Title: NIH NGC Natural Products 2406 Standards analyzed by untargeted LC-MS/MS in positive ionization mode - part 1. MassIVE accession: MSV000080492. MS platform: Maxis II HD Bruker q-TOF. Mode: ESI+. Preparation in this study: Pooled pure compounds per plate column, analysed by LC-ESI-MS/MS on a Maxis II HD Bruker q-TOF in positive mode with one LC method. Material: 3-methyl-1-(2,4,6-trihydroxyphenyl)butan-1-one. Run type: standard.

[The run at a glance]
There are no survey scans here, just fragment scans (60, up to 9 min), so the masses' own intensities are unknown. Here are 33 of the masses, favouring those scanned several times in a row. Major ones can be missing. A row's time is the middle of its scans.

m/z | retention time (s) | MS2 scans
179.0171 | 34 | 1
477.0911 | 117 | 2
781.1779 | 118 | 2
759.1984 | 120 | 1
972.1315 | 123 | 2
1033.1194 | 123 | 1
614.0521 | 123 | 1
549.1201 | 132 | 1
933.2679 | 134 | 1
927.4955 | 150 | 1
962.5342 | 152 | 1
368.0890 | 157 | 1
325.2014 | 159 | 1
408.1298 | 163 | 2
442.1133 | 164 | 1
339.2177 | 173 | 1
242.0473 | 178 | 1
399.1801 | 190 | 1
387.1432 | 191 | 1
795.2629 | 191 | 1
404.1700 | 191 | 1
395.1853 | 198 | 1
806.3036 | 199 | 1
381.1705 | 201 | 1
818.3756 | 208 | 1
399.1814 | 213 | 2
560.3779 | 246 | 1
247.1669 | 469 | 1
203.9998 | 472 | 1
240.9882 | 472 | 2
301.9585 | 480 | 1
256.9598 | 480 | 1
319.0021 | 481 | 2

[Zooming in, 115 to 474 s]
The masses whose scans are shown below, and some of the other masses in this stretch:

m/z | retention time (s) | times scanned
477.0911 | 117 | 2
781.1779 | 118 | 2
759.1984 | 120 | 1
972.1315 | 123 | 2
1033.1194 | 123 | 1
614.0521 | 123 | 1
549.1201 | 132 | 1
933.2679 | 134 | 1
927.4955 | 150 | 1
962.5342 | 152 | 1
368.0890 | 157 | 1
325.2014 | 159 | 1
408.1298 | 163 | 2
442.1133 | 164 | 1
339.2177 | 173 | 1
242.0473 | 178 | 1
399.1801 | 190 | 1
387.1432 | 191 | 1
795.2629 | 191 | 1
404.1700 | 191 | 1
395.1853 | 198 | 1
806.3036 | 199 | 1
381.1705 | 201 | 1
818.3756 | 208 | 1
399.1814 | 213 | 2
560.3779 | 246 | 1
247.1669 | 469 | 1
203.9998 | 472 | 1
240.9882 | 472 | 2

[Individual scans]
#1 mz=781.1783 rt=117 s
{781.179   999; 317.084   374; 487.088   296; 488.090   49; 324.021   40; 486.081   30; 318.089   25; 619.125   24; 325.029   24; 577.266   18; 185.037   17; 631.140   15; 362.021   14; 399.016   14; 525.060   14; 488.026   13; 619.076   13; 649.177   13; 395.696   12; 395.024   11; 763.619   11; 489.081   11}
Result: Likely O=c1c(OC2OC(CO)C(O)C(OC3OC(CO)C(O)C(O)C3OC3OCC(O)C(O)C3O)C2O)c(-c2ccc(O)c(O)c2)oc2cc(O)cc(O)c12 or a close isomer (C32H38O21, [M+Na]+). Confidence 0.86. Likely class: Flavonoids.
Candidates for C32H38O21 [M+Na]+, with the chance of each: O=c1c(OC2OC(CO)C(O)C(OC3OC(CO)C(O)C(O)C3OC3OCC(O)C(O)C3O)C2O)c(-c2ccc(O)c(O)c2)oc2cc(O)cc(O)c12 (0.49); O=c1c(OC2OC(CO)C(O)C(O)C2OC2OCC(O)C(O)C2O)c(-c2ccc(O)c(O)c2)oc2cc(OC3OC(CO)C(O)C(O)C3O)cc(O)c12 (0.20); O=c1c(OC2OC(CO)C(O)C(O)C2OC2OCC(O)C(O)C2O)c(-c2ccc(O)c(OC3OC(CO)C(O)C(O)C3O)c2)oc2cc(O)cc(O)c12 (0.08); none of these (0.23)
Peak formulas, by exact mass: 781.179 C32H38NaO21+ precursor; 619.125 C26H28NaO16+ loss of C6H10O5

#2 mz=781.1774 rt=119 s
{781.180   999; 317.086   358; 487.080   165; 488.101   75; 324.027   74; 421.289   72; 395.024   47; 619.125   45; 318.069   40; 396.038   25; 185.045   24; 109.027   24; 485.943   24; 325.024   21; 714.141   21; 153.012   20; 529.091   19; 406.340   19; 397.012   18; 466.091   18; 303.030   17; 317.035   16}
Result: Likely formula C32H38O21 ([M+Na]+, ion C32H38NaO21+). Confidence 0.99. Likely class: Flavonoids.
Candidates for C32H38O21 [M+Na]+, with the chance of each: O=c1c(OC2OC(CO)C(O)C(O)C2OC2OCC(O)C(O)C2O)c(-c2ccc(O)c(O)c2)oc2cc(OC3OC(CO)C(O)C(O)C3O)cc(O)c12 (0.14); O=c1c(OC2OC(CO)C(O)C(O)C2OC2OCC(O)C(O)C2O)c(-c2ccc(O)c(OC3OC(CO)C(O)C(O)C3O)c2)oc2cc(O)cc(O)c12 (0.04); none of these (0.82)
Peak formulas, by exact mass: 781.180 C32H38NaO21+ precursor; 619.125 C26H28NaO16+ loss of C6H10O5; 185.045 C8H9O5+

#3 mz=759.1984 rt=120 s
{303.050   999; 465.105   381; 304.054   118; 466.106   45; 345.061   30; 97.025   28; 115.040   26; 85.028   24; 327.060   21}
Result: Appears at about the same time as scan 1, and the two masses fit one molecule, C32H38O21, as [M+Na]+ there and [M+H]+ here. So this ion is probably C32H39O21+.
Candidates for C32H38O21 [M+H]+, with the chance of each: O=c1c(OC2OC(CO)C(O)C(O)C2OC2OCC(O)C(OC3OC(CO)C(O)C(O)C3O)C2O)c(-c2ccc(O)c(O)c2)oc2cc(O)cc(O)c12 (0.07); O=c1c(OC2OC(CO)C(O)C(O)C2OC2OCC(O)C(O)C2O)c(-c2ccc(O)c(O)c2)oc2cc(OC3OC(CO)C(O)C(O)C3O)cc(O)c12 (0.04); none of these (0.89)
Peak formulas, by exact mass: 303.050 C15H11O7+

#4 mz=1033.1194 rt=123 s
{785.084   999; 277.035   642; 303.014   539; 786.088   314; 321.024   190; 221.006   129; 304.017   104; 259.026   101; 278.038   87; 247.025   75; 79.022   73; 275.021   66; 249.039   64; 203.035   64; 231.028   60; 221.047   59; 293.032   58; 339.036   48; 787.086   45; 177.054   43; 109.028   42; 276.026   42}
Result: Tentative composition C46H33O28+. Confidence 0.52.
Peak formulas, by exact mass: 339.036 C14H11O10+; 321.024 C14H9O9+; 277.035 C13H9O7+; 275.021 C13H7O7+; 259.026 C13H7O6+; 249.039 C12H9O6+; 247.025 C12H7O6+; 231.028 C12H7O5+; 221.047 C11H9O5+; 203.035 C11H7O4+; 177.054 C10H9O3+; 109.028 C6H5O2+

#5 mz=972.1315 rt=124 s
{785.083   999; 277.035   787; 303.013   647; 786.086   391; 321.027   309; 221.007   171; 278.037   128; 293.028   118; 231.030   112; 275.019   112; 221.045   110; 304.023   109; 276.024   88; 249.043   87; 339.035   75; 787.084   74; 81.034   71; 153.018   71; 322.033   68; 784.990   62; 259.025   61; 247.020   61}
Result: Composition C41H34NO27+; not identified further. Confidence 1.00. Likely class: Tannins.
Peak formulas, by exact mass: 784.990 C28H17O27+ loss of C13H17N; 339.035 C14H11O10+; 293.028 C13H9O8+; 277.035 C13H9O7+; 275.019 C13H7O7+; 259.025 C13H7O6+; 231.030 C12H7O5+; 221.045 C11H9O5+; 153.018 C7H5O4+; 81.034 C5H5O+

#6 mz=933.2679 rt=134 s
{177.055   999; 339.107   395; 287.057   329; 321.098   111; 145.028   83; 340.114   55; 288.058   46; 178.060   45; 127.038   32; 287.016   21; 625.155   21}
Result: Composition C43H49O23+; not identified further. Confidence 1.00. Likely class: Flavonoids.
Peak formulas, by exact mass: 339.107 C16H19O8+; 321.098 C16H17O7+; 287.057 C15H11O6+; 177.055 C10H9O3+; 145.028 C9H5O2+

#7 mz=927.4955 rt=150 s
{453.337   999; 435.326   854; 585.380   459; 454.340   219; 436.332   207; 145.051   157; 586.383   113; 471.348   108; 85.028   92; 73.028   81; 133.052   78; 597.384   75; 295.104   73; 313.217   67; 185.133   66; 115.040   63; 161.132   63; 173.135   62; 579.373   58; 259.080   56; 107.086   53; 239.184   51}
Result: Likely formula C47H74O18 ([M+H]+, ion C47H75O18+). Confidence 0.74.
Peak formulas, by exact mass: 471.348 C30H47O4+; 435.326 C30H43O2+; 313.217 C21H29O2+; 295.104 C11H19O9+; 259.080 C11H15O7+; 185.133 C14H17+; 161.132 C12H17+; 145.051 C6H9O4+; 115.040 C5H7O3+; 107.086 C8H11+; 85.028 C4H5O2+; 73.028 C3H5O2+

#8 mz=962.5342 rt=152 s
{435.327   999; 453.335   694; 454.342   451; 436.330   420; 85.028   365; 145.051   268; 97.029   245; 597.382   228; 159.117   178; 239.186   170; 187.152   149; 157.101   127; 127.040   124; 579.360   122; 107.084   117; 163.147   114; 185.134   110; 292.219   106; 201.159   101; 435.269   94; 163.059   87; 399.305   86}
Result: Composition C47H80NO19+; not identified further. Confidence 0.96.
Peak formulas, by exact mass: 597.382 C29H57O12+; 453.335 C30H45O3+; 399.305 C30H39+; 185.134 C14H17+; 163.147 C12H19+; 163.059 C6H11O5+; 159.117 C12H15+; 157.101 C12H13+; 127.040 C6H7O3+; 107.084 C8H11+; 97.029 C5H5O2+; 85.028 C4H5O2+

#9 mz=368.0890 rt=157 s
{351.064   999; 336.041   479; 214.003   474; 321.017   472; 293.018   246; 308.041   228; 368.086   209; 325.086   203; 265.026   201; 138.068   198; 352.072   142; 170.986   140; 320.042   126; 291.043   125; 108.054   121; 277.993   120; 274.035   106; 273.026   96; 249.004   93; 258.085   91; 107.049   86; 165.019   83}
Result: Tentative composition C17H19ClNO6+. Confidence 0.54.
Peak formulas, by exact mass: 368.086 C17H19ClNO6+ precursor; 351.064 C17H16ClO6+ loss of NH3; 325.086 C16H18ClO5+ loss of HNCO; 293.018 C14H10ClO5+ loss of C3H9NO; 291.043 C15H12ClO4+ loss of C2H7NO2; 265.026 C13H10ClO4+ loss of C4H9NO2; 170.986 C7H4ClO3+ loss of C10H15NO3; 165.019 C8H5O4+; 138.068 C5H13ClNO+; 107.049 C7H7O+

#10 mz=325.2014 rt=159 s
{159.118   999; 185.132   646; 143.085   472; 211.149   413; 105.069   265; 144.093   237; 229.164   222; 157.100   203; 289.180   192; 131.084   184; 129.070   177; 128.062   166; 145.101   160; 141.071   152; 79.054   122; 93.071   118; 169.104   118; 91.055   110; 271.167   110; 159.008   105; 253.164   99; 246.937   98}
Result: Likely formula C18H28O5 ([M+H]+, ion C18H29O5+). Confidence 0.71.
Candidates for C18H28O5 [M+H]+, with the chance of each: CC1C=CC2=CCCC(O)C2C1CCC(O)CC(O)CC(=O)O (0.40); CC1C=CC2=CC(O)CCC2C1CCC(O)CC(O)CC(=O)O (0.14); none of these (0.46)
Peak formulas, by exact mass: 289.180 C18H25O3+ loss of 2 H2O; 271.167 C18H23O2+ loss of 3 H2O; 211.149 C16H19+; 159.118 C12H15+ loss of C6H14O5; 157.100 C12H13+; 145.101 C11H13+ loss of C7H16O5; 143.085 C11H11+; 141.071 C11H9+; 131.084 C10H11+ loss of C8H18O5; 129.070 C10H9+; 105.069 C8H9+; 93.071 C7H9+; 91.055 C7H7+; 79.054 C6H7+

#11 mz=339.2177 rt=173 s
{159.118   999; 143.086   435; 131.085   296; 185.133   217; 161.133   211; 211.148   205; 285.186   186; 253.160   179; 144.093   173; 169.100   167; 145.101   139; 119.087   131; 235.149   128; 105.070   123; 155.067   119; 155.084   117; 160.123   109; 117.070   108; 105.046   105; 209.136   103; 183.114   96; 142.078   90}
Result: Composition C19H31O5+; not identified further. Confidence 0.99.
Peak formulas, by exact mass: 285.186 C19H25O2+ loss of 3 H2O; 253.160 C18H21O+; 235.149 C18H19+; 211.148 C16H19+; 209.136 C9H21O5+ loss of C10H10; 185.133 C14H17+; 169.100 C13H13+; 161.133 C12H17+ loss of C7H14O5; 159.118 C12H15+ loss of C7H16O5; 155.084 C12H11+; 145.101 C11H13+ loss of C8H18O5; 143.086 C11H11+; 131.085 C10H11+; 119.087 C9H11+; 117.070 C9H9+; 105.070 C8H9+

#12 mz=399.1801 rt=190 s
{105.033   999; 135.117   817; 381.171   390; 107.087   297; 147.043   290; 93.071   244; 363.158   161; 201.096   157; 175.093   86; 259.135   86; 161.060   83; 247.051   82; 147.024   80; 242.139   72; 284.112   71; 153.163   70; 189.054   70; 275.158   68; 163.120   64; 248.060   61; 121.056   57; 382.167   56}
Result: Tentative composition C23H27O6+. Confidence 0.62.
Peak formulas, by exact mass: 381.171 C23H25O5+ loss of H2O; 363.158 C23H23O4+ loss of 2 H2O; 259.135 C16H19O3+ loss of C7H8O3; 189.054 C11H9O3+; 161.060 C10H9O2+; 153.163 C11H21+; 147.043 C9H7O2+; 135.117 C10H15+; 107.087 C8H11+; 105.033 C7H5O+; 93.071 C7H9+

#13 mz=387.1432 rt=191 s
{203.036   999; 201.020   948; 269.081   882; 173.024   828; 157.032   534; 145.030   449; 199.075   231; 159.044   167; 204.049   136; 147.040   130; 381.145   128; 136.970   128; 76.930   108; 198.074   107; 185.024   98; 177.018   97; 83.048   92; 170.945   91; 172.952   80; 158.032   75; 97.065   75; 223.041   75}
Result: [M+H]+ of C21H22O7; a weak lead is Heraclenol 2'-O-senecioate, CC(C)=CC(=O)OC(COc1c2occc2cc2ccc(=O)oc12)C(C)(C)O or something close to it. Confidence 0.50. Likely class: Coumarins and derivatives.
Peak formulas, by exact mass: 269.081 C16H13O4+ loss of C5H10O3; 203.036 C11H7O4+ loss of C10H16O3; 199.075 C13H11O2+ loss of C8H12O5; 177.018 C9H5O4+; 159.044 C10H7O2+; 145.030 C9H5O2+; 97.065 C6H9O+; 83.048 C5H7O+

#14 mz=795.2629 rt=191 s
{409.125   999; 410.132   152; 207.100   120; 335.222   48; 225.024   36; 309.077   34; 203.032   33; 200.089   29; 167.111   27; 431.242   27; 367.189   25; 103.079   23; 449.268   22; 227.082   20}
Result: Elutes with scan 13, and together they fit one molecule, C21H22O7, as [M+H]+ there and [2M+Na]+ here. That would make the ion C42H44NaO14+.

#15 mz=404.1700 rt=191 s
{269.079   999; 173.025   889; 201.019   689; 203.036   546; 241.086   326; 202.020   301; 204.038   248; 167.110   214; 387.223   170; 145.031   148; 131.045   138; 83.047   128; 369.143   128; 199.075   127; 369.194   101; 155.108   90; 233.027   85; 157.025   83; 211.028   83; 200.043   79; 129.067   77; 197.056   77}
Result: Appears at about the same time as scan 13, and the two masses fit one molecule, C21H22O7, as [M+H]+ there and [M+NH4]+ here. That would make the ion C21H26NO7+.
Peak formulas, by exact mass: 269.079 C16H13O4+ loss of C5H13NO3; 241.086 C15H13O3+ loss of C6H13NO4; 199.075 C13H11O2+; 155.108 C9H15O2+

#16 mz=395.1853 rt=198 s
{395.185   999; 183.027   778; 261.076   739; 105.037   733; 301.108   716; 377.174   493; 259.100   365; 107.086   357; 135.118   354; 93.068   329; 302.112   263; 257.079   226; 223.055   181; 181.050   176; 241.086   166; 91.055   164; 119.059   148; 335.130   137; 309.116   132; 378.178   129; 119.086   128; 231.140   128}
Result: Likely formula C24H26O5 ([M+H]+, ion C24H27O5+). Confidence 0.75.
Peak formulas, by exact mass: 395.185 C24H27O5+ precursor; 377.174 C24H25O4+ loss of H2O; 335.130 C21H19O4+ loss of C3H8O; 301.108 C17H17O5+ loss of C7H10; 261.076 C14H13O5+ loss of C10H14; 257.079 C15H13O4+ loss of C9H14O; 241.086 C15H13O3+ loss of C9H14O2; 231.140 C15H19O2+ loss of C9H8O3; 183.027 C8H7O5+; 181.050 C9H9O4+; 135.118 C10H15+; 119.086 C9H11+; 107.086 C8H11+; 93.068 C7H9+; 91.055 C7H7+

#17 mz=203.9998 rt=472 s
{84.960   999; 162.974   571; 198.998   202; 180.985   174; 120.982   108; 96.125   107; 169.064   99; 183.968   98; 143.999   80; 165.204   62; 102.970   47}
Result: Likely inorganic or metal-containing ion. Confidence 0.80.

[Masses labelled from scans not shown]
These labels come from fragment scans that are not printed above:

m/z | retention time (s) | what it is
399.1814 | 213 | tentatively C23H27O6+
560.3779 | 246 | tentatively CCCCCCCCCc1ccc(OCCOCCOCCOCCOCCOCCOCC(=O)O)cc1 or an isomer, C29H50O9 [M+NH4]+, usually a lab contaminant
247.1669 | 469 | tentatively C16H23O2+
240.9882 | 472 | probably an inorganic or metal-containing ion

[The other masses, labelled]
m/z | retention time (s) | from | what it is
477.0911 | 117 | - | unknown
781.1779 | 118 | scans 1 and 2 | likely O=c1c(OC2OC(CO)C(O)C(OC3OC(CO)C(O)C(O)C3OC3OCC(O)C(O)C3O)C2O)c(-c2ccc(O)c(O)c2)oc2cc(O)cc(O)c12 or an isomer, C32H38O21 [M+Na]+
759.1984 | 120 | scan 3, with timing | probably [M+H]+ of the molecule that gives 781.1779 (C32H38O21)
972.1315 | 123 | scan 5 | C41H34NO27+
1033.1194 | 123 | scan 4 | tentatively C46H33O28+
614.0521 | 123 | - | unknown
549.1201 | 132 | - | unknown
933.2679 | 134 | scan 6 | C43H49O23+
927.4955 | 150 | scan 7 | probably C47H74O18 [M+H]+
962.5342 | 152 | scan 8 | C47H80NO19+
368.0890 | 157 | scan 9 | tentatively C17H19ClNO6+
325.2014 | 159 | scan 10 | probably C18H28O5 [M+H]+
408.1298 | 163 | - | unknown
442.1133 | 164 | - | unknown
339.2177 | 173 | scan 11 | C19H31O5+
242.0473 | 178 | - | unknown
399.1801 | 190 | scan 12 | tentatively C23H27O6+
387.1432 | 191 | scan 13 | tentatively Heraclenol 2'-O-senecioate or an isomer, C21H22O7 [M+H]+
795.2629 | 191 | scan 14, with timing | probably [2M+Na]+ of the molecule that gives 387.1432 (tentatively Heraclenol 2'-O-senecioate or an isomer)
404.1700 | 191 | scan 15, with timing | probably [M+NH4]+ of the molecule that gives 387.1432 (tentatively Heraclenol 2'-O-senecioate or an isomer)
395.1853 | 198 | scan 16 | probably C24H26O5 [M+H]+
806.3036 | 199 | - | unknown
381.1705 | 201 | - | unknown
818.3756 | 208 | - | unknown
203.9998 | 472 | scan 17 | probably an inorganic or metal-containing ion

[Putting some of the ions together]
- At 118 s, 2 masses probably come from one molecule, likely O=c1c(OC2OC(CO)C(O)C(OC3OC(CO)C(O)C(O)C3OC3OCC(O)C(O)C3O)C2O)c(-c2ccc(O)c(O)c2)oc2cc(O)cc(O)c12 or an isomer (C32H38O21): 781.1779 [M+Na]+ and 759.1984 [M+H]+.
- At 191 s, 3 masses probably come from one molecule, tentatively Heraclenol 2'-O-senecioate or an isomer (C21H22O7): 387.1432 [M+H]+, 404.1700 [M+NH4]+ and 795.2629 [2M+Na]+.